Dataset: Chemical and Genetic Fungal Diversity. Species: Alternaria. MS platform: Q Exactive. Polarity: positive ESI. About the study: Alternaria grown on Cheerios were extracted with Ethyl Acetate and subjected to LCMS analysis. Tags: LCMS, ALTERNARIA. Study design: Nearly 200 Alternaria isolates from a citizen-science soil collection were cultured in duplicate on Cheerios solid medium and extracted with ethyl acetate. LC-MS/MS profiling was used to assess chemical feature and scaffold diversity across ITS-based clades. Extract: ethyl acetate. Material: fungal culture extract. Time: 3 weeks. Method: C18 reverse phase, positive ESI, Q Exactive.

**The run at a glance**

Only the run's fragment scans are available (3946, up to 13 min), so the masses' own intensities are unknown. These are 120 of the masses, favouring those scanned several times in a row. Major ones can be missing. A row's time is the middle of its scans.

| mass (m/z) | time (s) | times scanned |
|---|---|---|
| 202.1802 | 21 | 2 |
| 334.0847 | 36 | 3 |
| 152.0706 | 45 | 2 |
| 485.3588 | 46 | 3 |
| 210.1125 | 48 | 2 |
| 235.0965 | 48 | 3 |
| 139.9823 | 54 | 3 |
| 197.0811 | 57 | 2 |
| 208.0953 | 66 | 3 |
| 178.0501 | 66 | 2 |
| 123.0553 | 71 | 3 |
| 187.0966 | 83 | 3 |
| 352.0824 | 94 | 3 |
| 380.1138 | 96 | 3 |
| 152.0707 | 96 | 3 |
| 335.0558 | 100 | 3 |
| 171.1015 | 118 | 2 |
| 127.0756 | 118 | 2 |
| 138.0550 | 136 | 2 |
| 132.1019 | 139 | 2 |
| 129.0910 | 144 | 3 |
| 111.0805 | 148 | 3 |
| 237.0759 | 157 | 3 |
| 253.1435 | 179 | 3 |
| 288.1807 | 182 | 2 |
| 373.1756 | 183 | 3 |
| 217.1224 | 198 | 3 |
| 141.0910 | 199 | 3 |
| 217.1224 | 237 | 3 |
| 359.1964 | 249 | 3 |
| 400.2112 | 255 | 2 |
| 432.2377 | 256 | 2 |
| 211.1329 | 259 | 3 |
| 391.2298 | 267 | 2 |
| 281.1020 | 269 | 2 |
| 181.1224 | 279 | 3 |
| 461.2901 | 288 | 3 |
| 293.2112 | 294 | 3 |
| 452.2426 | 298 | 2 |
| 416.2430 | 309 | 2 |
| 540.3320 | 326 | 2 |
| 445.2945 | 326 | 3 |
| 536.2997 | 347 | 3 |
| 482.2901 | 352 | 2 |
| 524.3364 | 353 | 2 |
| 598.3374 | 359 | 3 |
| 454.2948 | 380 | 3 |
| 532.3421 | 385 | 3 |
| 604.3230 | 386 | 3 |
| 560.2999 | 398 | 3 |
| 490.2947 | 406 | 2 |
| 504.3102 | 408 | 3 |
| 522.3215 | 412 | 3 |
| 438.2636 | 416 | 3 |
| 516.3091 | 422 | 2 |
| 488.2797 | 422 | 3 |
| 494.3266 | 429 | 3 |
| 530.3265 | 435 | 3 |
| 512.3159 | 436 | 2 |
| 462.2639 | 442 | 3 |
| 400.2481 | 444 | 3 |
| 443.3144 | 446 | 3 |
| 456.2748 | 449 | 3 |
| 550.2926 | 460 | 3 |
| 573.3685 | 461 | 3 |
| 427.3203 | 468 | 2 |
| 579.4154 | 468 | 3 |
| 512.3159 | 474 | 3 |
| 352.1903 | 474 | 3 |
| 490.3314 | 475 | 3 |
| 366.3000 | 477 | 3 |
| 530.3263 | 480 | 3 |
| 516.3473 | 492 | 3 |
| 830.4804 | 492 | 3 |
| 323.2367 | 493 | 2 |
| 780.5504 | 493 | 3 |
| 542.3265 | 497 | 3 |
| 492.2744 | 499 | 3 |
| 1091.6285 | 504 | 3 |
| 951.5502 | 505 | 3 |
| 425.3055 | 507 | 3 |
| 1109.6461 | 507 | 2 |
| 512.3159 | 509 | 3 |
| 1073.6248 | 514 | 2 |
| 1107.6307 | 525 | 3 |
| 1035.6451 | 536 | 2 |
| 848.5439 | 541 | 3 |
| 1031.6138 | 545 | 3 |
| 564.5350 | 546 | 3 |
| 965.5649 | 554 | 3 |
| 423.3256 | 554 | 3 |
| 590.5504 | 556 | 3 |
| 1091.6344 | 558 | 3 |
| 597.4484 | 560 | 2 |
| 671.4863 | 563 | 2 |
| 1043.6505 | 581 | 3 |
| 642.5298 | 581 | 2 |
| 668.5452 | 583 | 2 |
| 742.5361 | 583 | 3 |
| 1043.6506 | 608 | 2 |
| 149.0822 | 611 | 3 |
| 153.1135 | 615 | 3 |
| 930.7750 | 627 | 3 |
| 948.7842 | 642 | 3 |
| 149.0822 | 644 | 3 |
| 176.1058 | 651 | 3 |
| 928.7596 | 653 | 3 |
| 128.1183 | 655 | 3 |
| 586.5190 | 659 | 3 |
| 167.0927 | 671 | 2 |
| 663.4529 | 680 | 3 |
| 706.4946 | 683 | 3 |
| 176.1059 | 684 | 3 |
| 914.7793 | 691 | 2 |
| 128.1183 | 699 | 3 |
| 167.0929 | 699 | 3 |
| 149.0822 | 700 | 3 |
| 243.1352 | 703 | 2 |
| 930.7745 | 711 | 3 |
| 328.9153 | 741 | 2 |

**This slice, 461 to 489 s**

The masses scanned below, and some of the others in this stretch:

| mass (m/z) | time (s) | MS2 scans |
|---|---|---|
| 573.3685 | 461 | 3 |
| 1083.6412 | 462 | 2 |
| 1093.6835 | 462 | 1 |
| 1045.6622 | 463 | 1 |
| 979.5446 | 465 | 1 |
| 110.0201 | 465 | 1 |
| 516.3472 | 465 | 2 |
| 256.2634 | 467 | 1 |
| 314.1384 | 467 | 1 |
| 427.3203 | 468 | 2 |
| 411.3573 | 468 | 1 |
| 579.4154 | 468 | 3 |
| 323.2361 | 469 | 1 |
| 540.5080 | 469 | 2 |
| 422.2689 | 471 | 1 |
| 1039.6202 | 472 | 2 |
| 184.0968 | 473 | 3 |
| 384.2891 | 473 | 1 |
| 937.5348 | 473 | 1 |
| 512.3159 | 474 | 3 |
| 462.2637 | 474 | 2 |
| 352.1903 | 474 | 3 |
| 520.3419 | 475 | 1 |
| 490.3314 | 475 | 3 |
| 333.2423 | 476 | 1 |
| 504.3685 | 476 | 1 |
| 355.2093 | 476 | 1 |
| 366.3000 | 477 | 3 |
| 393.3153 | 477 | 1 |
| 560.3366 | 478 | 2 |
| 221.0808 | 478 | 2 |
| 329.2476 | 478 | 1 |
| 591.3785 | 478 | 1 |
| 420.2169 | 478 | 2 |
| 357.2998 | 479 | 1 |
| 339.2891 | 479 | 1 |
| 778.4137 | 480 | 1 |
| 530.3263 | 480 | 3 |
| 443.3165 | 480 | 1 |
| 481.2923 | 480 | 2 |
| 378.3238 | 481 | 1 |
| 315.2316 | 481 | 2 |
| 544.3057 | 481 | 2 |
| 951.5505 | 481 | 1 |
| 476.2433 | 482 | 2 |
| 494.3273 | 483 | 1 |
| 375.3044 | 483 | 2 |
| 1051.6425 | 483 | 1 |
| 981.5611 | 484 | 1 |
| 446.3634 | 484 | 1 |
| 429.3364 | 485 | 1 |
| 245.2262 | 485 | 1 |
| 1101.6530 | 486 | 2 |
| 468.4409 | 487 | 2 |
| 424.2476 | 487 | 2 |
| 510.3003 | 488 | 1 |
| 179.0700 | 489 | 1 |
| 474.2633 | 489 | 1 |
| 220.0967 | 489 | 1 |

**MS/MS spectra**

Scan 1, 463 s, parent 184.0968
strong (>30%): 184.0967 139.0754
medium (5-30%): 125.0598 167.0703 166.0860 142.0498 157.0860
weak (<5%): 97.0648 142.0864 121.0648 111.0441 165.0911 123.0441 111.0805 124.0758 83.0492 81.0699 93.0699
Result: C9H14NO3+; most likely C9H13NO3 as [M+H]+. No structure assigned. Confidence 0.91.
Fragment ions:
184.0967 = C9H14NO3+ (precursor)
167.0703 = C9H11O3+ loss of NH3
166.0860 = C9H12NO2+ loss of H2O
157.0860 = C8H13O3+ loss of HCN
142.0864 = C7H12NO2+ loss of C2H2O
142.0498 = C6H8NO3+ loss of C3H6
139.0754 = C8H11O2+ loss of CH3NO
125.0598 = C7H9O2+ loss of C2H5NO
124.0758 = C7H10NO+ loss of C2H4O2
123.0441 = C7H7O2+ loss of C2H7NO
121.0648 = C8H9O+ loss of CH5NO2
111.0805 = C7H11O+ loss of C2H3NO2
111.0441 = C6H7O2+ loss of C3H7NO
97.0648 = C6H9O+ loss of C3H5NO2
93.0699 = C7H9+ loss of C2H5NO3
83.0492 = C5H7O+ loss of C4H7NO2
81.0699 = C6H9+ loss of C3H5NO3
Structure candidates for C9H13NO3 [M+H]+, most likely first:
3-Aipta, CC(=O)C1=C(O)C(C(C)C)NC1=O (15%)
not listed (85%)

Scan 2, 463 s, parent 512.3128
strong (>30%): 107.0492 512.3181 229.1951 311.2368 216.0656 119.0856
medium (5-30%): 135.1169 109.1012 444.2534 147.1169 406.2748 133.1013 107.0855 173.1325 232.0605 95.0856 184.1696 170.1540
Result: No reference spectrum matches. Formula candidates: C27H47NO6P+ 0.89; C29H42N3O5+ 0.09. If right, neutral C27H46NO6P, [M+H]+. Assuming C27H47NO6P+: fragment formulas: 406.2748 C27H36NO2+, 311.2368 C22H31O+, 229.1951 C17H25+, 216.0656 C12H10NO3+, 184.1696 C11H22NO+, 173.1325 C13H17+, 170.1540 C10H20NO+, 119.0856 C9H11+, 109.1012 C8H13+, 107.0855 C8H11+, 107.0492 C7H7O+, 95.0856 C7H11+.

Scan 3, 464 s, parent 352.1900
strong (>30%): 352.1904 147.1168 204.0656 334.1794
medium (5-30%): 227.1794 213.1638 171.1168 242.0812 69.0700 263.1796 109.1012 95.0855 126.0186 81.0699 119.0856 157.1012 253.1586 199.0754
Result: Ion formula probably C22H26NO3+. Confidence 0.81.
Fragment ions:
352.1904 = C22H26NO3+ (precursor)
334.1794 = C22H24NO2+ loss of H2O
263.1796 = C20H23+ loss of C2H3NO3
253.1586 = C18H21O+ loss of C4H5NO2
242.0812 = C14H12NO3+ loss of C8H14
227.1794 = C17H23+ loss of C5H3NO3
213.1638 = C16H21+ loss of C6H5NO3
204.0656 = C11H10NO3+ loss of C11H16
199.0754 = C13H11O2+ loss of C9H15NO
171.1168 = C13H15+ loss of C9H11NO3
157.1012 = C12H13+ loss of C10H13NO3
126.0186 = C5H4NO3+
119.0856 = C9H11+
109.1012 = C8H13+
95.0855 = C7H11+
81.0699 = C6H9+
69.0700 = C5H9+

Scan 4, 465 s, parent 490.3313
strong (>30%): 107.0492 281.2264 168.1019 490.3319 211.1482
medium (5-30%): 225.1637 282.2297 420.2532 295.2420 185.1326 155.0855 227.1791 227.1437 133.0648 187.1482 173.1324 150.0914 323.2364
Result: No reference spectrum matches. Formula candidates: C32H44NO3+ 0.87. If right, neutral C32H43NO3, [M+H]+. Assuming C32H44NO3+: fragment formulas: 420.2532 C27H34NO3+, 323.2364 C23H31O+, 295.2420 C22H31+, 281.2264 C21H29+, 227.1791 C17H23+, 227.1437 C16H19O+, 225.1637 C17H21+, 211.1482 C16H19+, 187.1482 C14H19+, 185.1326 C14H17+, 173.1324 C13H17+, 168.1019 C9H14NO2+, 155.0855 C12H11+, 150.0914 C9H12NO+, 133.0648 C9H9O+, 107.0492 C7H7O+.

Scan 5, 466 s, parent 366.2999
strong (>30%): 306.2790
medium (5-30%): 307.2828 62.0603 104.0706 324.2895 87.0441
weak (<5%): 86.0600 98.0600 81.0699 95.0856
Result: C22H40NO3+; most likely C22H39NO3 as [M+H]+. No structure assigned. Confidence 0.84.
Fragment ions:
324.2895 = C20H38NO2+ loss of C2H2O
306.2790 = C20H36NO+ loss of C2H4O2
104.0706 = C4H10NO2+
87.0441 = C4H7O2+
62.0603 = C2H8NO+
Structure candidates for C22H39NO3 [M+H]+, most likely first:
CCCCCC=CCC=CCCCCCCCC(=O)NCCOC(C)=O (in silico) (22%)
not listed (78%)

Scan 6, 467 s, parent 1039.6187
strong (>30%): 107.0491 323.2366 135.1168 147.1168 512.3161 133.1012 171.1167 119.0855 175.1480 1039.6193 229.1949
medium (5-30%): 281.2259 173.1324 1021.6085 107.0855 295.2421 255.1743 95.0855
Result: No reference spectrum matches. No formula scored well. Neutral losses: H2O to 1021.6085. Small ions: 173.1324 C13H17+, 171.1167 C13H15+, 119.0855 C9H11+, 107.0855 C8H11+, 107.0491 C7H7O+, 95.0855 C7H11+.

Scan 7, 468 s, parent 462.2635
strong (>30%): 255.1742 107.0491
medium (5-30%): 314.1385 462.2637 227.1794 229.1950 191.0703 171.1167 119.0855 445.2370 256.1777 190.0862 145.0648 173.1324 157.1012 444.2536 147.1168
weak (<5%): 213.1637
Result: The ion is C29H36NO4+. Confidence 0.99.
Fragment ions:
462.2637 = C29H36NO4+ (precursor)
445.2370 = C29H33O4+ loss of NH3
444.2536 = C29H34NO3+ loss of H2O
314.1385 = C18H20NO4+ loss of C11H16
255.1742 = C18H23O+
229.1950 = C17H25+
227.1794 = C17H23+
213.1637 = C16H21+
191.0703 = C11H11O3+
190.0862 = C11H12NO2+
173.1324 = C13H17+
171.1167 = C13H15+
157.1012 = C12H13+
145.0648 = C10H9O+
119.0855 = C9H11+
107.0491 = C7H7O+

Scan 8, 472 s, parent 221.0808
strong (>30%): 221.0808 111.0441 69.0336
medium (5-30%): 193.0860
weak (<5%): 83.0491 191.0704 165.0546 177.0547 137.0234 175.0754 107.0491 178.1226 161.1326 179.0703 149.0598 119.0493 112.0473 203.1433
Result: The ion is C12H13O4+. Confidence 0.99.
Fragment ions:
221.0808 = C12H13O4+ (precursor)
193.0860 = C11H13O3+ loss of CO
191.0704 = C11H11O3+ loss of CH2O
177.0547 = C10H9O3+ loss of C2H4O
175.0754 = C11H11O2+ loss of CH2O2
165.0546 = C9H9O3+ loss of C3H4O
137.0234 = C7H5O3+ loss of C5H8O
111.0441 = C6H7O2+ loss of C6H6O2
107.0491 = C7H7O+ loss of C5H6O3
83.0491 = C5H7O+ loss of C7H6O3
69.0336 = C4H5O+ loss of C8H8O3

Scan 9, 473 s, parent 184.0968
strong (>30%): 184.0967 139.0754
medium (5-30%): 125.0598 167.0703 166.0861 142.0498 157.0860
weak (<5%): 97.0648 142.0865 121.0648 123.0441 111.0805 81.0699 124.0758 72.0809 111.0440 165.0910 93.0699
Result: C9H14NO3+; most likely C9H13NO3 as [M+H]+. No structure assigned. Confidence 0.91.
Fragment ions:
184.0967 = C9H14NO3+ (precursor)
167.0703 = C9H11O3+ loss of NH3
166.0861 = C9H12NO2+ loss of H2O
157.0860 = C8H13O3+ loss of HCN
142.0865 = C7H12NO2+ loss of C2H2O
142.0498 = C6H8NO3+ loss of C3H6
139.0754 = C8H11O2+ loss of CH3NO
125.0598 = C7H9O2+ loss of C2H5NO
124.0758 = C7H10NO+ loss of C2H4O2
123.0441 = C7H7O2+ loss of C2H7NO
121.0648 = C8H9O+ loss of CH5NO2
111.0805 = C7H11O+ loss of C2H3NO2
111.0440 = C6H7O2+ loss of C3H7NO
97.0648 = C6H9O+ loss of C3H5NO2
93.0699 = C7H9+ loss of C2H5NO3
81.0699 = C6H9+ loss of C3H5NO3
72.0809 = C4H10N+ loss of C5H4O3
Structure candidates for C9H13NO3 [M+H]+, most likely first:
3-Aipta, CC(=O)C1=C(O)C(C(C)C)NC1=O (15%)
not listed (85%)

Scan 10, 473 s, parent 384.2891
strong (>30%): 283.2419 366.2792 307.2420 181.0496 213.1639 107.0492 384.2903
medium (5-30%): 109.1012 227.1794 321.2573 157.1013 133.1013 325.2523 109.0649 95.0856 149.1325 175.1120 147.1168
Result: Ion formula probably C25H38NO2+. Confidence 0.63.
Fragment ions:
384.2903 = C25H38NO2+ (precursor)
366.2792 = C25H36NO+ loss of H2O
325.2523 = C23H33O+ loss of C2H5NO
321.2573 = C24H33+ loss of CH5NO2
307.2420 = C23H31+ loss of C2H7NO2
283.2419 = C21H31+ loss of C4H7NO2
227.1794 = C17H23+ loss of C8H15NO2
213.1639 = C16H21+ loss of C9H17NO2
175.1120 = C12H15O+
157.1013 = C12H13+
149.1325 = C11H17+
109.1012 = C8H13+
109.0649 = C7H9O+
107.0492 = C7H7O+
95.0856 = C7H11+

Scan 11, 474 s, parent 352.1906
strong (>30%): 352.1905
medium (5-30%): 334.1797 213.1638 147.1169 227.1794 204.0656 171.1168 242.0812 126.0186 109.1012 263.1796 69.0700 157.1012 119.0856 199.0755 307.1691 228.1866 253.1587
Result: Ion formula probably C22H26NO3+. Confidence 0.81.
Fragment ions:
352.1905 = C22H26NO3+ (precursor)
334.1797 = C22H24NO2+ loss of H2O
307.1691 = C21H23O2+ loss of CH3NO
263.1796 = C20H23+ loss of C2H3NO3
253.1587 = C18H21O+ loss of C4H5NO2
242.0812 = C14H12NO3+ loss of C8H14
227.1794 = C17H23+ loss of C5H3NO3
213.1638 = C16H21+ loss of C6H5NO3
204.0656 = C11H10NO3+ loss of C11H16
199.0755 = C13H11O2+ loss of C9H15NO
171.1168 = C13H15+ loss of C9H11NO3
157.1012 = C12H13+ loss of C10H13NO3
126.0186 = C5H4NO3+
119.0856 = C9H11+
109.1012 = C8H13+
69.0700 = C5H9+

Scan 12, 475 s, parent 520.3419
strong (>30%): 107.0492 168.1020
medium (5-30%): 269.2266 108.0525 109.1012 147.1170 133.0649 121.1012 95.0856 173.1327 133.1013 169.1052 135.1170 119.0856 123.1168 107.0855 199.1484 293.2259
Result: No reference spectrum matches. Formula candidates: C33H46NO4+ 0.85. Assuming C33H46NO4+: fragment formulas: 293.2259 C22H29+, 269.2266 C20H29+, 199.1484 C15H19+, 173.1327 C13H17+, 168.1020 C9H14NO2+, 133.0649 C9H9O+, 123.1168 C9H15+, 119.0856 C9H11+, 109.1012 C8H13+, 107.0855 C8H11+, 107.0492 C7H7O+, 95.0856 C7H11+.

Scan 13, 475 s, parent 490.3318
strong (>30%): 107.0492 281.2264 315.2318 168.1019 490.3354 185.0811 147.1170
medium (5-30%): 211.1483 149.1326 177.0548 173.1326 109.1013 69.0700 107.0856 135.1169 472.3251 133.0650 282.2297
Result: Formula C32H43NO3 ([M+H]+), rings plus double bonds: 12. No structure assigned.
Fragment ions:
490.3354 = C32H44NO3+ (precursor)
315.2318 = C21H31O2+ loss of C11H13NO
281.2264 = C21H29+
211.1483 = C16H19+
177.0548 = C10H9O3+
173.1326 = C13H17+
168.1019 = C9H14NO2+
149.1326 = C11H17+
133.0650 = C9H9O+
109.1013 = C8H13+
107.0856 = C8H11+
107.0492 = C7H7O+
69.0700 = C5H9+

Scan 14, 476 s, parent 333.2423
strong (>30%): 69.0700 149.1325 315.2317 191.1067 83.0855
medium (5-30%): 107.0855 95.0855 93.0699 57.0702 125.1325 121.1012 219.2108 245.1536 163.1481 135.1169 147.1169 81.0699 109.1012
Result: C21H33O3+; most likely C21H32O3 as [M+H]+. No structure assigned. Confidence 0.82.
Fragment ions:
315.2317 = C21H31O2+ loss of H2O
245.1536 = C16H21O2+ loss of C5H12O
219.2108 = C16H27+ loss of C5H6O3
191.1067 = C12H15O2+ loss of C9H18O
163.1481 = C12H19+ loss of C9H14O3
149.1325 = C11H17+ loss of C10H16O3
125.1325 = C9H17+
109.1012 = C8H13+
107.0855 = C8H11+
95.0855 = C7H11+
93.0699 = C7H9+
83.0855 = C6H11+
81.0699 = C6H9+
69.0700 = C5H9+
57.0702 = C4H9+
Structure candidates for C21H32O3 [M+H]+, most likely first:
Demethylincisterol A3, CC(C)C(C)C=CC(C)C1CCC2C3=CC(=O)OC3(O)CCC21C (33%)
Camphosterol A, CC(C=CC(C)C1CCC2C3=CC(=O)OC3CCC21C)C(C)CO (12%)
Fusariumin C, CCC(C)C(C)C=CC(C)C1CCC2=C(C(=O)O)C(=O)CCC21C (5%)
Fusosteride A, CC(C)C(C)C=CC(C)C1CCC2=C(CC(=O)O)C(=O)CCC21C (5%)
not listed (45%)

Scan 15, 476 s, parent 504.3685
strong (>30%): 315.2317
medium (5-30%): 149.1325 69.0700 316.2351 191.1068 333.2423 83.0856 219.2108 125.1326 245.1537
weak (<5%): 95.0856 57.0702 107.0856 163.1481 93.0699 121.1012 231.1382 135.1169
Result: The ion is C30H50NO5+. Confidence 0.96.
Fragment ions:
333.2423 = C21H33O3+ loss of C9H17NO2
315.2317 = C21H31O2+ loss of C9H19NO3
245.1537 = C16H21O2+
219.2108 = C16H27+
191.1068 = C12H15O2+
149.1325 = C11H17+
125.1326 = C9H17+
95.0856 = C7H11+
83.0856 = C6H11+
69.0700 = C5H9+
57.0702 = C4H9+

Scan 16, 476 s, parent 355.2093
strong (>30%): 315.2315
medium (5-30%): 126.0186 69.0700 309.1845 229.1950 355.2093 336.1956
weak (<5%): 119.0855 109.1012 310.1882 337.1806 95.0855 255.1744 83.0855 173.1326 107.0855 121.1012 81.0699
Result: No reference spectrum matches. No formula scored well. Small ions: 126.0186 C5H4NO3+, 69.0700 C5H9+.

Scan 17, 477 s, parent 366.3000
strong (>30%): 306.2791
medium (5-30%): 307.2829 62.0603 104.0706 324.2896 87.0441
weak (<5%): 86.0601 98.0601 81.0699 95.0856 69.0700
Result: C22H40NO3+; most likely C22H39NO3 as [M+H]+. No structure assigned. Confidence 0.84. Class: Fatty Acyls.
Fragment ions:
324.2896 = C20H38NO2+ loss of C2H2O
306.2791 = C20H36NO+ loss of C2H4O2
104.0706 = C4H10NO2+
87.0441 = C4H7O2+
86.0601 = C4H8NO+
62.0603 = C2H8NO+
Structure candidates for C22H39NO3 [M+H]+, most likely first:
CCCCCC=CCC=CCCCCCCCC(=O)NCCOC(C)=O (in silico) (22%)
not listed (78%)

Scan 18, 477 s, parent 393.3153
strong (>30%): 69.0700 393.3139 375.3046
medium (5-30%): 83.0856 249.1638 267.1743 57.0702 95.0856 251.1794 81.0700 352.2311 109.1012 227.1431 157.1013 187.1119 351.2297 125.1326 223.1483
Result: The ion is C28H41O+. Confidence 0.97.
Fragment ions:
393.3139 = C28H41O+ (precursor)
375.3046 = C28H39+ loss of H2O
267.1743 = C19H23O+ loss of C9H18
251.1794 = C19H23+ loss of C9H18O
249.1638 = C19H21+ loss of C9H20O
227.1431 = C16H19O+ loss of C12H22
223.1483 = C17H19+ loss of C11H22O
187.1119 = C13H15O+
157.1013 = C12H13+
125.1326 = C9H17+
109.1012 = C8H13+
95.0856 = C7H11+
83.0856 = C6H11+
81.0700 = C6H9+
69.0700 = C5H9+
57.0702 = C4H9+

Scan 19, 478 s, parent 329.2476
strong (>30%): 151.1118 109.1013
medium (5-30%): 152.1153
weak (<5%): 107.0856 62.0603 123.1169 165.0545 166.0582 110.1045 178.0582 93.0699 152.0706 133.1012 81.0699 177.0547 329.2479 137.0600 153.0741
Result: Ion formula probably C22H33O2+. Confidence 0.87.
Fragment ions:
329.2479 = C22H33O2+ (precursor)
151.1118 = C10H15O+ loss of C12H18O
109.1013 = C8H13+
107.0856 = C8H11+

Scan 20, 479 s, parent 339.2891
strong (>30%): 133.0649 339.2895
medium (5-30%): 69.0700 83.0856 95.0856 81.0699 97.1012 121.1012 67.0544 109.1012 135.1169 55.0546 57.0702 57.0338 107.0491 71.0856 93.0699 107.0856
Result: The ion is C21H39O3+. Confidence 1.00. Class: Glycerolipids.
Fragment ions:
339.2895 = C21H39O3+ (precursor)
133.0649 = C9H9O+
109.1012 = C8H13+
107.0856 = C8H11+
107.0491 = C7H7O+
97.1012 = C7H13+
95.0856 = C7H11+
93.0699 = C7H9+
83.0856 = C6H11+
81.0699 = C6H9+
71.0856 = C5H11+
69.0700 = C5H9+
67.0544 = C5H7+
57.0702 = C4H9+
57.0338 = C3H5O+
55.0546 = C4H7+

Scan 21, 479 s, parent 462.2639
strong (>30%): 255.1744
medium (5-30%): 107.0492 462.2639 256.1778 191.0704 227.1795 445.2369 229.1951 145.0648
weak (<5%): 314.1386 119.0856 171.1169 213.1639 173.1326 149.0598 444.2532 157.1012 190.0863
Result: The ion is C29H36NO4+. Confidence 0.99.
Fragment ions:
462.2639 = C29H36NO4+ (precursor)
445.2369 = C29H33O4+ loss of NH3
314.1386 = C18H20NO4+ loss of C11H16
255.1744 = C18H23O+
229.1951 = C17H25+
227.1795 = C17H23+
213.1639 = C16H21+
191.0704 = C11H11O3+
171.1169 = C13H15+
145.0648 = C10H9O+
119.0856 = C9H11+
107.0492 = C7H7O+

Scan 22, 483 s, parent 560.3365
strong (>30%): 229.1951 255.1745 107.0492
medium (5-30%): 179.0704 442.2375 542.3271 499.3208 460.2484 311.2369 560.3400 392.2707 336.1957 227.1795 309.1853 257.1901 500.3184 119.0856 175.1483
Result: Ion formula probably C35H46NO5+. This scan alone may not settle the call. Confidence 0.75.
Fragment ions:
560.3400 = C35H46NO5+ (precursor)
542.3271 = C35H44NO4+ loss of H2O
499.3208 = C34H43O3+ loss of CH3NO2
460.2484 = C29H34NO4+ loss of C6H12O
442.2375 = C29H32NO3+ loss of C6H14O2
392.2707 = C27H36O2+•
336.1957 = C22H26NO2+
311.2369 = C22H31O+
309.1853 = C21H25O2+
257.1901 = C18H25O+
255.1745 = C18H23O+
229.1951 = C17H25+
227.1795 = C17H23+
179.0704 = C10H11O3+
175.1483 = C13H19+
119.0856 = C9H11+
107.0492 = C7H7O+

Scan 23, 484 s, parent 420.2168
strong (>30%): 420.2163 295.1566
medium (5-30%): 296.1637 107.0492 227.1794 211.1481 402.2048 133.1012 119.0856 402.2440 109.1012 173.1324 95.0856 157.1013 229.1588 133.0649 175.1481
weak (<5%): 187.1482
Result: The ion is best explained as C26H30NO4+.
Fragment ions:
420.2163 = C26H30NO4+ (precursor)
296.1637 = C19H22NO2+ loss of C7H8O2
295.1566 = C19H21NO2+•
229.1588 = C16H21O+ loss of C10H9NO3
227.1794 = C17H23+ loss of C9H7NO4
211.1481 = C16H19+
187.1482 = C14H19+
175.1481 = C13H19+
173.1324 = C13H17+
157.1013 = C12H13+
133.0649 = C9H9O+
119.0856 = C9H11+
109.1012 = C8H13+
107.0492 = C7H7O+
95.0856 = C7H11+

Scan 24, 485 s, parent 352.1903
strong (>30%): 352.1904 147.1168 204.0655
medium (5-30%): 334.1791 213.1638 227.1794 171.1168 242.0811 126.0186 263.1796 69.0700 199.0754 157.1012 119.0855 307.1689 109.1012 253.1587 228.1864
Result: Ion formula probably C22H26NO3+. Confidence 0.81.
Fragment ions:
352.1904 = C22H26NO3+ (precursor)
334.1791 = C22H24NO2+ loss of H2O
307.1689 = C21H23O2+ loss of CH3NO
263.1796 = C20H23+ loss of C2H3NO3
253.1587 = C18H21O+ loss of C4H5NO2
242.0811 = C14H12NO3+ loss of C8H14
227.1794 = C17H23+ loss of C5H3NO3
213.1638 = C16H21+ loss of C6H5NO3
204.0655 = C11H10NO3+ loss of C11H16
199.0754 = C13H11O2+ loss of C9H15NO
171.1168 = C13H15+ loss of C9H11NO3
157.1012 = C12H13+ loss of C10H13NO3
126.0186 = C5H4NO3+
119.0855 = C9H11+
109.1012 = C8H13+
69.0700 = C5H9+

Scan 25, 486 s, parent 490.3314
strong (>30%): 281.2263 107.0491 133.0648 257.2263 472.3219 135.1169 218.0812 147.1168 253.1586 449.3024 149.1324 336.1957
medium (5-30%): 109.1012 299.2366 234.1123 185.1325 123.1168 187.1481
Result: Level 4: C32H44NO3+.
Fragment ions:
472.3219 = C32H42NO2+ loss of H2O
336.1957 = C22H26NO2+ loss of C10H18O
299.2366 = C21H31O+ loss of C11H13NO2
281.2263 = C21H29+
257.2263 = C19H29+
253.1586 = C18H21O+
234.1123 = C13H16NO3+
218.0812 = C12H12NO3+
187.1481 = C14H19+
185.1325 = C14H17+
149.1324 = C11H17+
133.0648 = C9H9O+
123.1168 = C9H15+
109.1012 = C8H13+
107.0491 = C7H7O+

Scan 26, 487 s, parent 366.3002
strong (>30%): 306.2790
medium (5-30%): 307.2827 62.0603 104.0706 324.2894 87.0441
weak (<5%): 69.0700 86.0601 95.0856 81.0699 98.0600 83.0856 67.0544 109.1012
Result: C22H40NO3+; most likely C22H39NO3 as [M+H]+. No structure assigned. Confidence 0.84. Class: Fatty Acyls.
Fragment ions:
324.2894 = C20H38NO2+ loss of C2H2O
306.2790 = C20H36NO+ loss of C2H4O2
104.0706 = C4H10NO2+
87.0441 = C4H7O2+
69.0700 = C5H9+
62.0603 = C2H8NO+
Structure candidates for C22H39NO3 [M+H]+, most likely first:
CCCCCC=CCC=CCCCCCCCC(=O)NCCOC(C)=O (in silico) (22%)
not listed (78%)

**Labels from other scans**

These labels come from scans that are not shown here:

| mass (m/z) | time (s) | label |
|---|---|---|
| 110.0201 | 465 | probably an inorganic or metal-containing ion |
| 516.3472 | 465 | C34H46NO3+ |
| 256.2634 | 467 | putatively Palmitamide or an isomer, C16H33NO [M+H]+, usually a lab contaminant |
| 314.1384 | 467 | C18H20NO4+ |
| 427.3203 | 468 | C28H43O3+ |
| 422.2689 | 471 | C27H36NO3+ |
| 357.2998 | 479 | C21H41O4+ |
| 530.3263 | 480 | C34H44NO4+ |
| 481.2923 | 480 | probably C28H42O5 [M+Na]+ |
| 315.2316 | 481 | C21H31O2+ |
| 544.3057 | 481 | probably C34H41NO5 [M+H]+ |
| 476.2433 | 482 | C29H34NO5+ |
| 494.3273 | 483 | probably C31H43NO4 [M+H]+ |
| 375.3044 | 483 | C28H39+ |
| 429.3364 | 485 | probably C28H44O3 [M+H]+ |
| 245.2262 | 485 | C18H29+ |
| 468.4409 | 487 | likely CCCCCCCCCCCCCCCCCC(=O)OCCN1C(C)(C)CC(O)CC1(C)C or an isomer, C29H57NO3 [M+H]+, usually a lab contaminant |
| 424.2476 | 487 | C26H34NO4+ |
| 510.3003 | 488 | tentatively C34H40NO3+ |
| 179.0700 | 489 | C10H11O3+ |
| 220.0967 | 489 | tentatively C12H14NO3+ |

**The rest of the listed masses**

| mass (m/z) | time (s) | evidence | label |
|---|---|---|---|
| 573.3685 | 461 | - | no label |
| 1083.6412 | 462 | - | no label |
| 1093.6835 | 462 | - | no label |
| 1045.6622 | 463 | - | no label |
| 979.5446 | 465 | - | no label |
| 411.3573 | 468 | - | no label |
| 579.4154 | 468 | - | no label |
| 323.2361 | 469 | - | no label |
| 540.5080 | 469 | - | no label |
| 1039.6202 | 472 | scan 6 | no label |
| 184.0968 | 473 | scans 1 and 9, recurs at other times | probably C9H13NO3 [M+H]+ (perhaps background, or a peak's tail) |
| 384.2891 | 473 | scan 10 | tentatively C25H38NO2+ |
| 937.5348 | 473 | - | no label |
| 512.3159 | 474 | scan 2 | no label |
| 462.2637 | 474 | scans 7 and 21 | C29H36NO4+ |
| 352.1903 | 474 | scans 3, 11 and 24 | tentatively C22H26NO3+ |
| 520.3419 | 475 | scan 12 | no label |
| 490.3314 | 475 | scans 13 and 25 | probably C32H43NO3 [M+H]+ |
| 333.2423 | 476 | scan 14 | probably C21H32O3 [M+H]+ |
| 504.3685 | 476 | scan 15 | C30H50NO5+ |
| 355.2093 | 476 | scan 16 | no label |
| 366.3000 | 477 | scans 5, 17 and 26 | probably C22H39NO3 [M+H]+ |
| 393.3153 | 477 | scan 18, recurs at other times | C28H41O+ (perhaps background, or a peak's tail) |
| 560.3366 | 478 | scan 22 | tentatively C35H46NO5+ |
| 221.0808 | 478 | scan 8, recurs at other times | C12H13O4+ (perhaps background, or a peak's tail) |
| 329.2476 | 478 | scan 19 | tentatively C22H33O2+ |
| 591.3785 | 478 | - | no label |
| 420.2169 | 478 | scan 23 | C26H30NO4+ |
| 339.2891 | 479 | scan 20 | C21H39O3+ |
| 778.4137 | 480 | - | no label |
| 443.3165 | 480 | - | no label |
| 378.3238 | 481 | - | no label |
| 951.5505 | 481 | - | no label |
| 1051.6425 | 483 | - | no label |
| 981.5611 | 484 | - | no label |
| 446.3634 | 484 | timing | probably [M+NH4]+ of the molecule that gives 429.3364 (C28H44O3) |
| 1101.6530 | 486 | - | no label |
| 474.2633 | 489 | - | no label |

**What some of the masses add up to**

- At 485 s, 2 masses probably come from one molecule, C28H44O3: 429.3364 [M+H]+ and 446.3634 [M+NH4]+.